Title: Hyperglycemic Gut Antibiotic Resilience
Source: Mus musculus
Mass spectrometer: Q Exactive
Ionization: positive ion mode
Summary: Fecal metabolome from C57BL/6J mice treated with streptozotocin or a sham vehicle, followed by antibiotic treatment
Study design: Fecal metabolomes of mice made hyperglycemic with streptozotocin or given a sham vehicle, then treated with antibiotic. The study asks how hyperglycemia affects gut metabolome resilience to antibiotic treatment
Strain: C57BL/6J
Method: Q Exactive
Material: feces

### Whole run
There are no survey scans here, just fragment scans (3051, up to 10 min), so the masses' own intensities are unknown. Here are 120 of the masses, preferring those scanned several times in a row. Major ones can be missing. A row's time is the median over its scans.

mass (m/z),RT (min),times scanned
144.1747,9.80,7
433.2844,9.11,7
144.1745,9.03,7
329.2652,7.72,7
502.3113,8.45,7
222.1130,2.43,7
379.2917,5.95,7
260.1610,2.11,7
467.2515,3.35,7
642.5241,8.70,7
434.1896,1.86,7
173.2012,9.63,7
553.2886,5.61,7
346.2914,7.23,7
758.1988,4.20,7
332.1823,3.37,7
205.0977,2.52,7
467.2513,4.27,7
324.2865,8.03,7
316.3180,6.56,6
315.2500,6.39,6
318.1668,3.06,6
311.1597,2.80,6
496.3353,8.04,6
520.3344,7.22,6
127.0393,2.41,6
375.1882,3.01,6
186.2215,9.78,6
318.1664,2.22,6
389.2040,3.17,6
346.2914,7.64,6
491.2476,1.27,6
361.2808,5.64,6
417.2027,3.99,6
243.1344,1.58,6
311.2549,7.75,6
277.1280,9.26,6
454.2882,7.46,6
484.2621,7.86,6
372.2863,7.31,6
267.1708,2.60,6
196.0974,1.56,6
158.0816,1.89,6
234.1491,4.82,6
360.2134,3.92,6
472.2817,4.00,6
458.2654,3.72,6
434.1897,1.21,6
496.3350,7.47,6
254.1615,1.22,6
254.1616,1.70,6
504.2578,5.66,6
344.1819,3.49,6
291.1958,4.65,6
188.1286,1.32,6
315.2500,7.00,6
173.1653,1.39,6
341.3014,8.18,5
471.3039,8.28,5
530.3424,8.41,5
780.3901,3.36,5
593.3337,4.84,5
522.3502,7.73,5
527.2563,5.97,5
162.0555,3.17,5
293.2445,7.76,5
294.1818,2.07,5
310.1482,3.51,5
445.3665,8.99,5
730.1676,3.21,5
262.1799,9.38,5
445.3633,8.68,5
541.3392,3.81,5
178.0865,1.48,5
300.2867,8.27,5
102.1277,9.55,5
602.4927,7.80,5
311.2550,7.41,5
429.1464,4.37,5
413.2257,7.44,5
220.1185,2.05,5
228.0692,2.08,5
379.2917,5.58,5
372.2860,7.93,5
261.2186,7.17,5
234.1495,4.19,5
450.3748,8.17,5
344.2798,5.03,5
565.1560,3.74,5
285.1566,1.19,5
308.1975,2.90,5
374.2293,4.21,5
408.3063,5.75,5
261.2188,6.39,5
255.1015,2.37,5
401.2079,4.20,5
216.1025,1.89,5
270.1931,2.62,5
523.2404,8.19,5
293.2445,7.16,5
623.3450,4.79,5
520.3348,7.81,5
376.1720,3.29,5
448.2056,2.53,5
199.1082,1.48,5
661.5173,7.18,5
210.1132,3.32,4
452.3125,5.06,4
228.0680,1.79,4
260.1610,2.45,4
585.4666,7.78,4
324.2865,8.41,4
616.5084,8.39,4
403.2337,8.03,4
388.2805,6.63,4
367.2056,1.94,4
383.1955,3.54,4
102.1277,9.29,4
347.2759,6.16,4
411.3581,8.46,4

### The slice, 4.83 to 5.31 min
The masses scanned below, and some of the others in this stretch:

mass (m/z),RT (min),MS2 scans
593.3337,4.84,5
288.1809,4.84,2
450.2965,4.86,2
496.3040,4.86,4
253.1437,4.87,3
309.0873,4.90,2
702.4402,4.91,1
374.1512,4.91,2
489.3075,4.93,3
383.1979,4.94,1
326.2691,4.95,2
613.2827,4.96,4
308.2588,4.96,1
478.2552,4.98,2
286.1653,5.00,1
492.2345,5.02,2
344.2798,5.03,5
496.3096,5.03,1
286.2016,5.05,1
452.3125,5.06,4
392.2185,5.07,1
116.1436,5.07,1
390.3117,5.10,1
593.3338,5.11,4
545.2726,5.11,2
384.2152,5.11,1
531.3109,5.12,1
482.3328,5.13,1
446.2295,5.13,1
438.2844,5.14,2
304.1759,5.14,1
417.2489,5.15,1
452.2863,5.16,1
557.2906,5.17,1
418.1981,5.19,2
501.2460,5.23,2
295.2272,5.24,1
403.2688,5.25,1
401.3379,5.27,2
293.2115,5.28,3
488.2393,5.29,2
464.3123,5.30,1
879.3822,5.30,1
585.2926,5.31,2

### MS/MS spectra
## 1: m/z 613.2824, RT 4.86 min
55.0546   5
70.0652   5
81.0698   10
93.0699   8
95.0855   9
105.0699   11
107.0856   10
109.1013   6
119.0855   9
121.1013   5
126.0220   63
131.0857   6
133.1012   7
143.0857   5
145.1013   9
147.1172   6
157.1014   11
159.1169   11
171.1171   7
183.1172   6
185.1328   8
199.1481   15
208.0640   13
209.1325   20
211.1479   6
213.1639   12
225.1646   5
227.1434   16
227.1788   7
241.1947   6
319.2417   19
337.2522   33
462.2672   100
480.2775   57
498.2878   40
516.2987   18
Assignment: Tentatively 3-Sulfocholyltaurine, CC(CCC(=O)NCCS(=O)(=O)O)C1CCC2C3C(O)CC4CC(OS(=O)(=O)O)CCC4(C)C3CC(O)C12C or a related isomer (C26H45NO10S2, [M+NH4]+).
Candidates for C26H45NO10S2 [M+NH4]+, with the chance of each:
- 3-Sulfocholyltaurine, CC(CCC(=O)NCCS(=O)(=O)O)C1CCC2C3C(O)CC4CC(OS(=O)(=O)O)CCC4(C)C3CC(O)C12C, p=0.26
- CC(CCC(=O)NCCS(=O)(=O)O)C1CCC2C3C(OS(=O)(=O)O)CC4CC(O)CCC4(C)C3CC(O)C12C, p=0.16
- not listed, p=0.58
Fragment ions:
- 516.2987 = C26H46NO7S+ loss of H3NO3S
- 498.2878 = C23H48NO6S2+
- 241.1947 = C18H25+
- 227.1788 = C17H23+
- 227.1434 = C16H19O+
- 213.1639 = C16H21+
- 211.1479 = C16H19+
- 208.0640 = C7H14NO4S+
- 199.1481 = C15H19+
- 185.1328 = C14H17+
- 183.1172 = C14H15+
- 171.1171 = C13H15+
- 159.1169 = C12H15+
- 157.1014 = C12H13+
- 147.1172 = C11H15+
- 145.1013 = C11H13+
- 143.0857 = C11H11+
- 133.1012 = C10H13+
- 131.0857 = C10H11+
- 126.0220 = C2H8NO3S+
- 121.1013 = C9H13+
- 119.0855 = C9H11+
- 109.1013 = C8H13+
- 107.0856 = C8H11+
- 105.0699 = C8H9+
- 95.0855 = C7H11+
- 93.0699 = C7H9+
- 81.0698 = C6H9+
- 70.0652 = C4H8N+
- 55.0546 = C4H7+

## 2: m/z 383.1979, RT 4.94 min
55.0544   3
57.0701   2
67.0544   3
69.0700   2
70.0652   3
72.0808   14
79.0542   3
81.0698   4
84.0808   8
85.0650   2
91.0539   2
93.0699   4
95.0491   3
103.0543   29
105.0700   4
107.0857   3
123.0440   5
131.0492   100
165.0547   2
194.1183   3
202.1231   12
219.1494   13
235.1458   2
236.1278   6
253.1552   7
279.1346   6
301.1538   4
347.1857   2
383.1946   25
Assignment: C22H27N2O4+; most likely C22H26N2O4 as [M+H]+. No structure assigned.
Candidates for C22H26N2O4 [M+H]+, with the chance of each:
- O=C(C=Cc1ccccc1)NCCCCNC(=O)CCc1ccc(O)c(O)c1 (in silico), p=0.19
- not listed, p=0.81
Fragment ions:
- 383.1946 = precursor
- 301.1538 = C17H21N2O3+ loss of C5H6O
- 253.1552 = C13H21N2O3+
- 236.1278 = C13H18NO3+
- 219.1494 = C13H19N2O+
- 202.1231 = C13H16NO+
- 131.0492 = C9H7O+
- 123.0440 = C7H7O2+
- 103.0543 = C8H7+
- 93.0699 = C7H9+
- 84.0808 = C5H10N+
- 72.0808 = C4H10N+

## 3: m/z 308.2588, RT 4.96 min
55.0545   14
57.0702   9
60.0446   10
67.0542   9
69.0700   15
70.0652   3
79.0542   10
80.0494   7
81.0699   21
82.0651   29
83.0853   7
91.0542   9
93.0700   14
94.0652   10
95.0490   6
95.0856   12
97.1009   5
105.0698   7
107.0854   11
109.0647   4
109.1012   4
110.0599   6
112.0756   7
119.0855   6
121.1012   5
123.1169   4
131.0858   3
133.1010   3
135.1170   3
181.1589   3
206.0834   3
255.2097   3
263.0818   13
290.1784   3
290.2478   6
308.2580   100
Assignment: Ion formula C19H34NO2+; adduct and structure open. Another ion of the same compound would help confirm this.
Fragment ions:
- 308.2580 = precursor
- 290.2478 = C19H32NO+ loss of H2O
- 255.2097 = C19H27+ loss of 2 H2O + NH3
- 181.1589 = C12H21O+
- 135.1170 = C10H15+
- 133.1010 = C10H13+
- 131.0858 = C10H11+
- 123.1169 = C9H15+
- 121.1012 = C9H13+
- 119.0855 = C9H11+
- 112.0756 = C6H10NO+
- 110.0599 = C6H8NO+
- 109.1012 = C8H13+
- 109.0647 = C7H9O+
- 107.0854 = C8H11+
- 105.0698 = C8H9+
- 97.1009 = C7H13+
- 95.0856 = C7H11+
- 95.0490 = C6H7O+
- 94.0652 = C6H8N+
- 93.0700 = C7H9+
- 91.0542 = C7H7+
- 83.0853 = C6H11+
- 82.0651 = C5H8N+
- 81.0699 = C6H9+
- 80.0494 = C5H6N+
- 79.0542 = C6H7+
- 70.0652 = C4H8N+
- 69.0700 = C5H9+
- 67.0542 = C5H7+
- 60.0446 = C2H6NO+
- 57.0702 = C4H9+
- 55.0545 = C4H7+

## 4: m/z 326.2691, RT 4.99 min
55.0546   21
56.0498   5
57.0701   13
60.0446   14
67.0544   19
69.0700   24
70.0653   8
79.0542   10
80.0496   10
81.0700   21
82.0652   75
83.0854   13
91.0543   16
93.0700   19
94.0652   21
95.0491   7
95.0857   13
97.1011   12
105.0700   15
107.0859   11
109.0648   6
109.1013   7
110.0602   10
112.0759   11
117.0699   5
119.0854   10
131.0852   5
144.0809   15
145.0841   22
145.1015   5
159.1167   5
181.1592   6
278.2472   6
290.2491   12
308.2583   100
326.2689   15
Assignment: A weak lead: SPB 19:3;O3, C19H35NO3, [M+H]+.
Fragment ions:
- 326.2689 = precursor
- 308.2583 = C19H34NO2+ loss of H2O
- 290.2491 = C19H32NO+ loss of 2 H2O
- 278.2472 = C18H32NO+ loss of CH4O2
- 181.1592 = C12H21O+
- 159.1167 = C12H15+
- 145.1015 = C11H13+
- 145.0841 = C7H13O3+
- 144.0809 = C10H10N+
- 131.0852 = C10H11+
- 119.0854 = C9H11+
- 117.0699 = C9H9+
- 112.0759 = C6H10NO+
- 110.0602 = C6H8NO+
- 109.1013 = C8H13+
- 109.0648 = C7H9O+
- 107.0859 = C8H11+
- 105.0700 = C8H9+
- 97.1011 = C7H13+
- 95.0857 = C7H11+
- 95.0491 = C6H7O+
- 94.0652 = C6H8N+
- 93.0700 = C7H9+
- 91.0543 = C7H7+
- 83.0854 = C6H11+
- 82.0652 = C5H8N+
- 81.0700 = C6H9+
- 80.0496 = C5H6N+
- 79.0542 = C6H7+
- 70.0653 = C4H8N+
- 69.0700 = C5H9+
- 67.0544 = C5H7+
- 60.0446 = C2H6NO+
- 57.0701 = C4H9+
- 56.0498 = C3H6N+
- 55.0546 = C4H7+

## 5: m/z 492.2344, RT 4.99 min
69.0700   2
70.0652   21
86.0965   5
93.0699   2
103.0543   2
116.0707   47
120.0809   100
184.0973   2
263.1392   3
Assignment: Ion formula C24H34N3O8+; adduct and structure open.
Fragment ions:
- 120.0809 = C8H10N+
- 116.0707 = C5H10NO2+
- 86.0965 = C5H12N+
- 70.0652 = C4H8N+

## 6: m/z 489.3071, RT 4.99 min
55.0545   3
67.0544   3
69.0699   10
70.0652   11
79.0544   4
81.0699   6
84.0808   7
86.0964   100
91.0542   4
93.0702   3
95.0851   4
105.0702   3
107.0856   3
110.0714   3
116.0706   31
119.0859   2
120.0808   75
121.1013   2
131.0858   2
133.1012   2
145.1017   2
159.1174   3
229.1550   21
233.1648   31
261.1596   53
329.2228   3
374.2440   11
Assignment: C26H41N4O5+; most likely C26H40N4O5 as [M+H]+. No structure assigned.
Candidates for C26H40N4O5 [M+H]+, with the chance of each:
- CCC(C)C(N)C(=O)NC(Cc1ccccc1)C(=O)NC(C(=O)N1CCCC1C(=O)O)C(C)CC (in silico), p=0.09
- CCC(C)C(N)C(=O)NC(Cc1ccccc1)C(=O)NC(CC(C)C)C(=O)N1CCCC1C(=O)O (in silico), p=0.03
- CCC(C)C(NC(=O)C(Cc1ccccc1)NC(=O)C(N)CC(C)C)C(=O)N1CCCC1C(=O)O (in silico), p=0.03
- not listed, p=0.85
Fragment ions:
- 374.2440 = C21H32N3O3+
- 261.1596 = C15H21N2O2+
- 233.1648 = C14H21N2O+
- 229.1550 = C11H21N2O3+
- 120.0808 = C8H10N+
- 116.0706 = C5H10NO2+
- 91.0542 = C7H7+
- 86.0964 = C5H12N+
- 84.0808 = C5H10N+
- 81.0699 = C6H9+
- 70.0652 = C4H8N+
- 69.0699 = C5H9+

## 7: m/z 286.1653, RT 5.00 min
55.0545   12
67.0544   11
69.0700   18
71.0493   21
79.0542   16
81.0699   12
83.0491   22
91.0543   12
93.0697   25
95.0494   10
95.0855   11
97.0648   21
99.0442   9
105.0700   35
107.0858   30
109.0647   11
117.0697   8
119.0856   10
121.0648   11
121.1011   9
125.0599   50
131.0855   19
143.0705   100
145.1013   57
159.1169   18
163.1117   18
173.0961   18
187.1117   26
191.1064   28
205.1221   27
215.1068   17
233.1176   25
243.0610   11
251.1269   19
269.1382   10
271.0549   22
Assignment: C14H24NO5+; most likely C14H20O5 as [M+NH4]+. No structure assigned.
Fragment ions:
- 269.1382 = C14H21O5+ loss of NH3
- 251.1269 = C14H19O4+ loss of H2O + NH3
- 233.1176 = C14H17O3+ loss of 2 H2O + NH3
- 215.1068 = C14H15O2+
- 205.1221 = C13H17O2+
- 191.1064 = C12H15O2+
- 187.1117 = C13H15O+
- 173.0961 = C12H13O+
- 163.1117 = C11H15O+
- 159.1169 = C12H15+
- 145.1013 = C11H13+
- 143.0705 = C7H11O3+
- 131.0855 = C10H11+
- 125.0599 = C7H9O2+
- 121.1011 = C9H13+
- 121.0648 = C8H9O+
- 119.0856 = C9H11+
- 117.0697 = C9H9+
- 109.0647 = C7H9O+
- 107.0858 = C8H11+
- 105.0700 = C8H9+
- 99.0442 = C5H7O2+
- 97.0648 = C6H9O+
- 95.0855 = C7H11+
- 95.0494 = C6H7O+
- 93.0697 = C7H9+
- 91.0543 = C7H7+
- 83.0491 = C5H7O+
- 81.0699 = C6H9+
- 79.0542 = C6H7+
- 71.0493 = C4H7O+
- 69.0700 = C5H9+
- 67.0544 = C5H7+
- 55.0545 = C4H7+

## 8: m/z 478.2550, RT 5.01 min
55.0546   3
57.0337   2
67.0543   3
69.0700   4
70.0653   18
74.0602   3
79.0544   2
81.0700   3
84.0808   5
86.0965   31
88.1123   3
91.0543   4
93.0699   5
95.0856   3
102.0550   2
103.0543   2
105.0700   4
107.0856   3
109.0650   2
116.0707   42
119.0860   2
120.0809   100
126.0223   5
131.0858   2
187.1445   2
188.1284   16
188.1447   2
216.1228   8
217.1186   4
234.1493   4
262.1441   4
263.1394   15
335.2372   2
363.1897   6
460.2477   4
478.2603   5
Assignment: C24H36N3O7+; most likely C24H35N3O7 as [M+H]+. No structure assigned. Class: Carboxylic acids and derivatives.
Fragment ions:
- 478.2603 = precursor
- 363.1897 = C19H27N2O5+
- 263.1394 = C14H19N2O3+
- 262.1441 = C15H20NO3+
- 234.1493 = C14H20NO2+
- 217.1186 = C9H17N2O4+
- 216.1228 = C10H18NO4+
- 188.1284 = C9H18NO3+
- 120.0809 = C8H10N+
- 116.0707 = C5H10NO2+
- 105.0700 = C8H9+
- 93.0699 = C7H9+
- 86.0965 = C5H12N+
- 84.0808 = C5H10N+
- 70.0653 = C4H8N+
- 69.0700 = C5H9+

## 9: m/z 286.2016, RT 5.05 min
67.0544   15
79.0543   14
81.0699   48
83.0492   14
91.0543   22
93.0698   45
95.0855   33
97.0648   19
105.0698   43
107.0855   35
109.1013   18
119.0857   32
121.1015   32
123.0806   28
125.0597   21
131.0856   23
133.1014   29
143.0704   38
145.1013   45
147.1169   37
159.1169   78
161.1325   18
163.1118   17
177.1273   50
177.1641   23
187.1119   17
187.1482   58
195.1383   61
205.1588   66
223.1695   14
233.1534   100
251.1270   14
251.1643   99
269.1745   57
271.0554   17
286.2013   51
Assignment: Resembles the [M+NH4]+ spectrum of Isolactarorufin (CC1(C)CC2C(C1)C(C)(O)C13CC1(COC3=O)C2O, m/z 284.1856); the precursor differs by +H2. Ion C15H28NO4+, neutral C15H24O4. The formula is firmer than the structure.
Fragment ions:
- 286.2013 = precursor
- 269.1745 = C15H25O4+ loss of NH3
- 251.1643 = C15H23O3+ loss of H2O + NH3
- 233.1534 = C15H21O2+ loss of 2 H2O + NH3
- 223.1695 = C14H23O2+ loss of CH5NO2
- 205.1588 = C14H21O+
- 187.1482 = C14H19+
- 177.1641 = C13H21+
- 177.1273 = C12H17O+
- 161.1325 = C12H17+
- 159.1169 = C12H15+
- 147.1169 = C11H15+
- 145.1013 = C11H13+
- 133.1014 = C10H13+
- 131.0856 = C10H11+
- 123.0806 = C8H11O+
- 121.1015 = C9H13+
- 119.0857 = C9H11+
- 109.1013 = C8H13+
- 107.0855 = C8H11+
- 105.0698 = C8H9+
- 97.0648 = C6H9O+
- 95.0855 = C7H11+
- 93.0698 = C7H9+
- 91.0543 = C7H7+
- 81.0699 = C6H9+
- 79.0543 = C6H7+
- 67.0544 = C5H7+

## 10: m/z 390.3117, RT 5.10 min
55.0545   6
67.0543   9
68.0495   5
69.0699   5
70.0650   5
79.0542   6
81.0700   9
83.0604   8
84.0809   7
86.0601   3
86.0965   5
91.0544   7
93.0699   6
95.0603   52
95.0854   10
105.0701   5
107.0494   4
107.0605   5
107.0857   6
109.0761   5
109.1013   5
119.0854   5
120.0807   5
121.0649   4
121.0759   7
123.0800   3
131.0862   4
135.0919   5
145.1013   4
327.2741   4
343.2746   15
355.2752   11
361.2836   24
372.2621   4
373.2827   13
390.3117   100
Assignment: Ion formula C23H40N3O2+; adduct and structure open.
Fragment ions:
- 390.3117 = precursor
- 373.2827 = C23H37N2O2+ loss of NH3
- 361.2836 = C22H37N2O2+ loss of CH3N
- 355.2752 = C23H35N2O+ loss of H2O + NH3
- 343.2746 = C22H35N2O+ loss of CH5NO
- 145.1013 = C11H13+
- 135.0919 = C8H11N2+
- 131.0862 = C10H11+
- 123.0800 = C8H11O+
- 121.0759 = C7H9N2+
- 121.0649 = C8H9O+
- 120.0807 = C8H10N+
- 119.0854 = C9H11+
- 109.1013 = C8H13+
- 109.0761 = C6H9N2+
- 107.0857 = C8H11+
- 107.0605 = C6H7N2+
- 107.0494 = C7H7O+
- 105.0701 = C8H9+
- 95.0854 = C7H11+
- 95.0603 = C5H7N2+
- 93.0699 = C7H9+
- 91.0544 = C7H7+
- 86.0965 = C5H12N+
- 86.0601 = C4H8NO+
- 84.0809 = C5H10N+
- 83.0604 = C4H7N2+
- 81.0700 = C6H9+
- 79.0542 = C6H7+
- 70.0650 = C4H8N+
- 69.0699 = C5H9+
- 68.0495 = C4H6N+
- 67.0543 = C5H7+
- 55.0545 = C4H7+

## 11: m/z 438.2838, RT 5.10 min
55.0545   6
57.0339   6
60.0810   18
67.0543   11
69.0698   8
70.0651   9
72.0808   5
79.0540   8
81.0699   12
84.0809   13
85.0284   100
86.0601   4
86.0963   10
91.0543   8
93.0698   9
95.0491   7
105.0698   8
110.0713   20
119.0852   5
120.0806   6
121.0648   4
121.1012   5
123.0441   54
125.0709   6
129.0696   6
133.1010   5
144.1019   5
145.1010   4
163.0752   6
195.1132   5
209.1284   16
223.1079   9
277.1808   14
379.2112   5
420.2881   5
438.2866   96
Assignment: CAR 17:4;O2, C24H39NO6, [M+H]+; acylcarnitine by its class-specific fragments.
Fragment ions:
- 438.2866 = precursor
- 379.2112 = C21H31O6+ loss of C3H9N
- 277.1808 = C17H25O3+
- 163.0752 = C10H11O2+
- 145.1010 = C11H13+
- 144.1019 = C7H14NO2+
- 133.1010 = C10H13+
- 129.0696 = C10H9+
- 123.0441 = C7H7O2+
- 121.1012 = C9H13+
- 121.0648 = C8H9O+
- 120.0806 = C8H10N+
- 119.0852 = C9H11+
- 105.0698 = C8H9+
- 95.0491 = C6H7O+
- 93.0698 = C7H9+
- 91.0543 = C7H7+
- 86.0963 = C5H12N+
- 86.0601 = C4H8NO+
- 85.0284 = C4H5O2+
- 84.0809 = C5H10N+
- 81.0699 = C6H9+
- 79.0540 = C6H7+
- 72.0808 = C4H10N+
- 70.0651 = C4H8N+
- 69.0698 = C5H9+
- 67.0543 = C5H7+
- 60.0810 = C3H10N+
- 57.0339 = C3H5O+
- 55.0545 = C4H7+

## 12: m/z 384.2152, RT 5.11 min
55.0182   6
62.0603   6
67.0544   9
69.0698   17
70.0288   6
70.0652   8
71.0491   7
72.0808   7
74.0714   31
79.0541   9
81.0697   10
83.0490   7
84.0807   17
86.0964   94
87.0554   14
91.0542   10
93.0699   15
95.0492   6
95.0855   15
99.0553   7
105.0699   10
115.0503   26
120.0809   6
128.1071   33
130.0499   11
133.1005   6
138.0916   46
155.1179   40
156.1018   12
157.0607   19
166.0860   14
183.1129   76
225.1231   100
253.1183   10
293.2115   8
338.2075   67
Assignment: Losses from the precursor: CH2O2 to 338.2075. By mass alone: 87.0554 C3H7N2O+, 86.0964 C5H12N+, 84.0807 C5H10N+, 74.0714 C2H8N3+, 72.0808 C4H10N+, 70.0652 C4H8N+, 70.0288 C3H4NO+, 69.0698 C5H9+, 62.0603 C2H8NO+, 55.0182 C3H3O+. Commonly read as 86.0964 (leucine or isoleucine immonium), 84.0807 (lysine or pipecolate immonium), though other structures fit. Formula candidates: C18H30N3O6+ 0.16.

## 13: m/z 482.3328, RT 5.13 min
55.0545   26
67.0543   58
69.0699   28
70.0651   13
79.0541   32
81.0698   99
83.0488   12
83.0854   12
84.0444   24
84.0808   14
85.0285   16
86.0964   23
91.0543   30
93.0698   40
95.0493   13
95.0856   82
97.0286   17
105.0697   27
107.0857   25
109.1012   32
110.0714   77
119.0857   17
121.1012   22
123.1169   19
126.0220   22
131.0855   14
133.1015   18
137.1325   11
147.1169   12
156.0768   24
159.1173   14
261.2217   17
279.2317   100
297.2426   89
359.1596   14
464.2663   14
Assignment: By mass alone: 86.0964 C5H12N+, 84.0808 C5H10N+, 83.0854 C6H11+, 70.0651 C4H8N+, 69.0699 C5H9+, 55.0545 C4H7+. Commonly read as 86.0964 (leucine or isoleucine immonium), though other structures fit. Formula candidates: C27H48NO4S+ 0.11.

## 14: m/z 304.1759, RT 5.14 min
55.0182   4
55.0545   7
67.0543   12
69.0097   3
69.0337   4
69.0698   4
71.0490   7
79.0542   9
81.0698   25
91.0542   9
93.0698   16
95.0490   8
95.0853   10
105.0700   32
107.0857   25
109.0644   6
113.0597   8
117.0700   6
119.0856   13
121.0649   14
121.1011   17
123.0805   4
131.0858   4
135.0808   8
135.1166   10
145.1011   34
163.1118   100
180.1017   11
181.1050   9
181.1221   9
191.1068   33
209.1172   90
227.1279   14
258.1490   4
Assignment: C14H26NO6+; most likely C14H22O6 as [M+NH4]+. No structure assigned.
Fragment ions:
- 227.1279 = C12H19O4+ loss of C2H7NO2
- 209.1172 = C12H17O3+
- 191.1068 = C12H15O2+
- 181.1221 = C11H17O2+
- 181.1050 = C7H17O5+
- 163.1118 = C11H15O+
- 145.1011 = C11H13+
- 135.1166 = C10H15+
- 135.0808 = C9H11O+
- 121.1011 = C9H13+
- 121.0649 = C8H9O+
- 119.0856 = C9H11+
- 117.0700 = C9H9+
- 113.0597 = C6H9O2+
- 109.0644 = C7H9O+
- 107.0857 = C8H11+
- 105.0700 = C8H9+
- 95.0853 = C7H11+
- 95.0490 = C6H7O+
- 93.0698 = C7H9+
- 91.0542 = C7H7+
- 81.0698 = C6H9+
- 79.0542 = C6H7+
- 71.0490 = C4H7O+
- 69.0337 = C4H5O+
- 67.0543 = C5H7+
- 55.0545 = C4H7+

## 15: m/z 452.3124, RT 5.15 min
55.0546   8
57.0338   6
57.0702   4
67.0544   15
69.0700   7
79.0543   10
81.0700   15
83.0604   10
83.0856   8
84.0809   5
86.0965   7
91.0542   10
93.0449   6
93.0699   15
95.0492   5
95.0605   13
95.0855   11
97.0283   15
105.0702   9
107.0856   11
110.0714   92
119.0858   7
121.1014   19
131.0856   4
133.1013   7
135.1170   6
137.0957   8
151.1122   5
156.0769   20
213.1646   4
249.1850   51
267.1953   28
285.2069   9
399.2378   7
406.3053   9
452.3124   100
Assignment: C24H42N3O5+; most likely C24H41N3O5 as [M+H]+. No structure assigned.
Candidates for C24H41N3O5 [M+H]+, with the chance of each:
- O=C(O)CCCCCCCCCCCCCCCCC(=O)NC(Cc1cnc[nH]1)C(=O)O (in silico), p=0.12
- O=C(CCCCCCCC1OC1CCCCCCCCO)NC(Cc1cnc[nH]1)C(=O)O (in silico), p=0.04
- not listed, p=0.84
Fragment ions:
- 452.3124 = precursor
- 406.3053 = C23H40N3O3+ loss of CH2O2
- 285.2069 = C16H29O4+
- 267.1953 = C16H27O3+
- 249.1850 = C16H25O2+
- 213.1646 = C16H21+
- 156.0769 = C6H10N3O2+
- 151.1122 = C10H15O+
- 137.0957 = C9H13O+
- 135.1170 = C10H15+
- 133.1013 = C10H13+
- 131.0856 = C10H11+
- 121.1014 = C9H13+
- 119.0858 = C9H11+
- 110.0714 = C5H8N3+
- 107.0856 = C8H11+
- 105.0702 = C8H9+
- 97.0283 = C5H5O2+
- 95.0855 = C7H11+
- 95.0605 = C5H7N2+
- 95.0492 = C6H7O+
- 93.0699 = C7H9+
- 93.0449 = C5H5N2+
- 91.0542 = C7H7+
- 86.0965 = C5H12N+
- 84.0809 = C5H10N+
- 83.0856 = C6H11+
- 83.0604 = C4H7N2+
- 81.0700 = C6H9+
- 79.0543 = C6H7+
- 69.0700 = C5H9+
- 67.0544 = C5H7+
- 57.0702 = C4H9+
- 57.0338 = C3H5O+
- 55.0546 = C4H7+

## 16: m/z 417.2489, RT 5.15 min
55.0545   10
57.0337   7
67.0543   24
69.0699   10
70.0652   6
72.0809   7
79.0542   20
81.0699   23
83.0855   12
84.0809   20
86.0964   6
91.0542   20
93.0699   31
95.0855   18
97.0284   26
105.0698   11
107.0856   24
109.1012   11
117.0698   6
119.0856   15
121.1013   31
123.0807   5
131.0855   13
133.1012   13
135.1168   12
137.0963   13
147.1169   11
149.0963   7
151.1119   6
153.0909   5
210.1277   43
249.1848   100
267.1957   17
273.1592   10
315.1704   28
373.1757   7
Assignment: By mass alone: 86.0964 C5H12N+, 84.0809 C5H10N+, 83.0855 C6H11+, 72.0809 C4H10N+, 70.0652 C4H8N+, 69.0699 C5H9+, 57.0337 C3H5O+, 55.0545 C4H7+. Commonly read as 84.0809 (lysine or pipecolate immonium), though other structures fit.

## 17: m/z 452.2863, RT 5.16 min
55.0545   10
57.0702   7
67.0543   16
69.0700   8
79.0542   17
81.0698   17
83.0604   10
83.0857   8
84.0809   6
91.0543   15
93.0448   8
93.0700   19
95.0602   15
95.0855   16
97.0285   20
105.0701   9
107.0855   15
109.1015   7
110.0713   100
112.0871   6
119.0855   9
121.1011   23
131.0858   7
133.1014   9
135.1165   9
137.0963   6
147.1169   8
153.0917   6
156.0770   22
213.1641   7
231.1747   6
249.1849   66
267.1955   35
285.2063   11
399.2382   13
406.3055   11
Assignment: By mass alone: 84.0809 C5H10N+, 83.0857 C6H11+, 69.0700 C5H9+, 57.0702 C4H9+, 55.0545 C4H7+.

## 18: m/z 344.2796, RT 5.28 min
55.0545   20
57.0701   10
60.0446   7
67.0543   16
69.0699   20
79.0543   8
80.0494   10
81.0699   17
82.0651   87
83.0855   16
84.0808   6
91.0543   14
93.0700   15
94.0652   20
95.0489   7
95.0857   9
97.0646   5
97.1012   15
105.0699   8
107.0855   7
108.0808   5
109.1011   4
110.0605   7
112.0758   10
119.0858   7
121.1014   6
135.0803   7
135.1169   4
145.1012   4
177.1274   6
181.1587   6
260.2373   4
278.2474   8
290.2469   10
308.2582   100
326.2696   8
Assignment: Ion formula C19H38NO4+; adduct and structure open.
Fragment ions:
- 326.2696 = C19H36NO3+ loss of H2O
- 308.2582 = C19H34NO2+ loss of 2 H2O
- 290.2469 = C19H32NO+ loss of 3 H2O
- 278.2474 = C18H32NO+
- 260.2373 = C18H30N+
- 181.1587 = C12H21O+
- 177.1274 = C12H17O+
- 145.1012 = C11H13+
- 135.1169 = C10H15+
- 135.0803 = C9H11O+
- 121.1014 = C9H13+
- 119.0858 = C9H11+
- 112.0758 = C6H10NO+
- 110.0605 = C6H8NO+
- 109.1011 = C8H13+
- 108.0808 = C7H10N+
- 107.0855 = C8H11+
- 105.0699 = C8H9+
- 97.1012 = C7H13+
- 97.0646 = C6H9O+
- 95.0857 = C7H11+
- 95.0489 = C6H7O+
- 94.0652 = C6H8N+
- 93.0700 = C7H9+
- 91.0543 = C7H7+
- 84.0808 = C5H10N+
- 83.0855 = C6H11+
- 82.0651 = C5H8N+
- 81.0699 = C6H9+
- 80.0494 = C5H6N+
- 79.0543 = C6H7+
- 69.0699 = C5H9+
- 67.0543 = C5H7+
- 60.0446 = C2H6NO+
- 57.0701 = C4H9+
- 55.0545 = C4H7+

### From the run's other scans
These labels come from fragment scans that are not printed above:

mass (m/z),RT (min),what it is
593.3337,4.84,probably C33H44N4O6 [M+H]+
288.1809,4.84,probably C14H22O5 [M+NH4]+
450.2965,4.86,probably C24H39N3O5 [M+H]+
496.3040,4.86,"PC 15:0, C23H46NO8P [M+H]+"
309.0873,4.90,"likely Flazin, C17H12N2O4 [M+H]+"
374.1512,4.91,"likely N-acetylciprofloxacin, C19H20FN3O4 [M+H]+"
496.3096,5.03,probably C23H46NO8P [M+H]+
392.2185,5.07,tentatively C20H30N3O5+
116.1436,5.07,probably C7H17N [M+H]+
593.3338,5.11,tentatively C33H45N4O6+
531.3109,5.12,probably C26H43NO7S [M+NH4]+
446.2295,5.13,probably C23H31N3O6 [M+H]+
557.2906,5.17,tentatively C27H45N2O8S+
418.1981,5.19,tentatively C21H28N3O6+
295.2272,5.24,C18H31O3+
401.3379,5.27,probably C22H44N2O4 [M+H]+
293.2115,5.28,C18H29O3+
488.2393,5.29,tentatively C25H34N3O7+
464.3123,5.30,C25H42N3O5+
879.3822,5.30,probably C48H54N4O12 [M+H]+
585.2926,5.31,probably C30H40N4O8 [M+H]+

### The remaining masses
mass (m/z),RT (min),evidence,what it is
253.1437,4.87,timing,probably [M+H-H2O]+ of the molecule that gives 288.1809 (C14H22O5)
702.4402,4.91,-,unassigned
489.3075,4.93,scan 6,probably C26H40N4O5 [M+H]+
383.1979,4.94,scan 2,probably C22H26N2O4 [M+H]+
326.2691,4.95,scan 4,"tentatively SPB 19:3;O3, C19H35NO3 [M+H]+"
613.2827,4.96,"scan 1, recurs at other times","tentatively 3-Sulfocholyltaurine or an isomer, C26H45NO10S2 [M+NH4]+ (perhaps background, or a peak's tail)"
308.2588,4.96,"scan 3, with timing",probably [M+H-H2O]+ of the molecule that gives 326.2691 (tentatively SPB 19:3;O3)
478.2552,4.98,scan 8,probably C24H35N3O7 [M+H]+
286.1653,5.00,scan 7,probably C14H20O5 [M+NH4]+
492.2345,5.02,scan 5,C24H34N3O8+
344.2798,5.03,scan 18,C19H38NO4+
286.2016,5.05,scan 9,probably C15H24O4 [M+NH4]+
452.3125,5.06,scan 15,probably C24H41N3O5 [M+H]+
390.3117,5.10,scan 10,C23H40N3O2+
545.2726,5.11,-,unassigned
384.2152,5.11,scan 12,unassigned
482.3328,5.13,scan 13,unassigned
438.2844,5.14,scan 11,"CAR 17:4;O2, C24H39NO6 [M+H]+"
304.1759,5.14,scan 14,probably C14H22O6 [M+NH4]+
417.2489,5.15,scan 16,unassigned
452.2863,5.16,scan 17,unassigned
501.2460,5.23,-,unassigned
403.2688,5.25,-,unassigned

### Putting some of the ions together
- At 4.84 min, 2 masses probably come from one molecule, C14H22O5: 288.1809 [M+NH4]+ and 253.1437 [M+H-H2O]+.
- At 4.95 min, 2 masses probably come from one molecule, tentatively SPB 19:3;O3 (C19H35NO3): 326.2691 [M+H]+ and 308.2588 [M+H-H2O]+.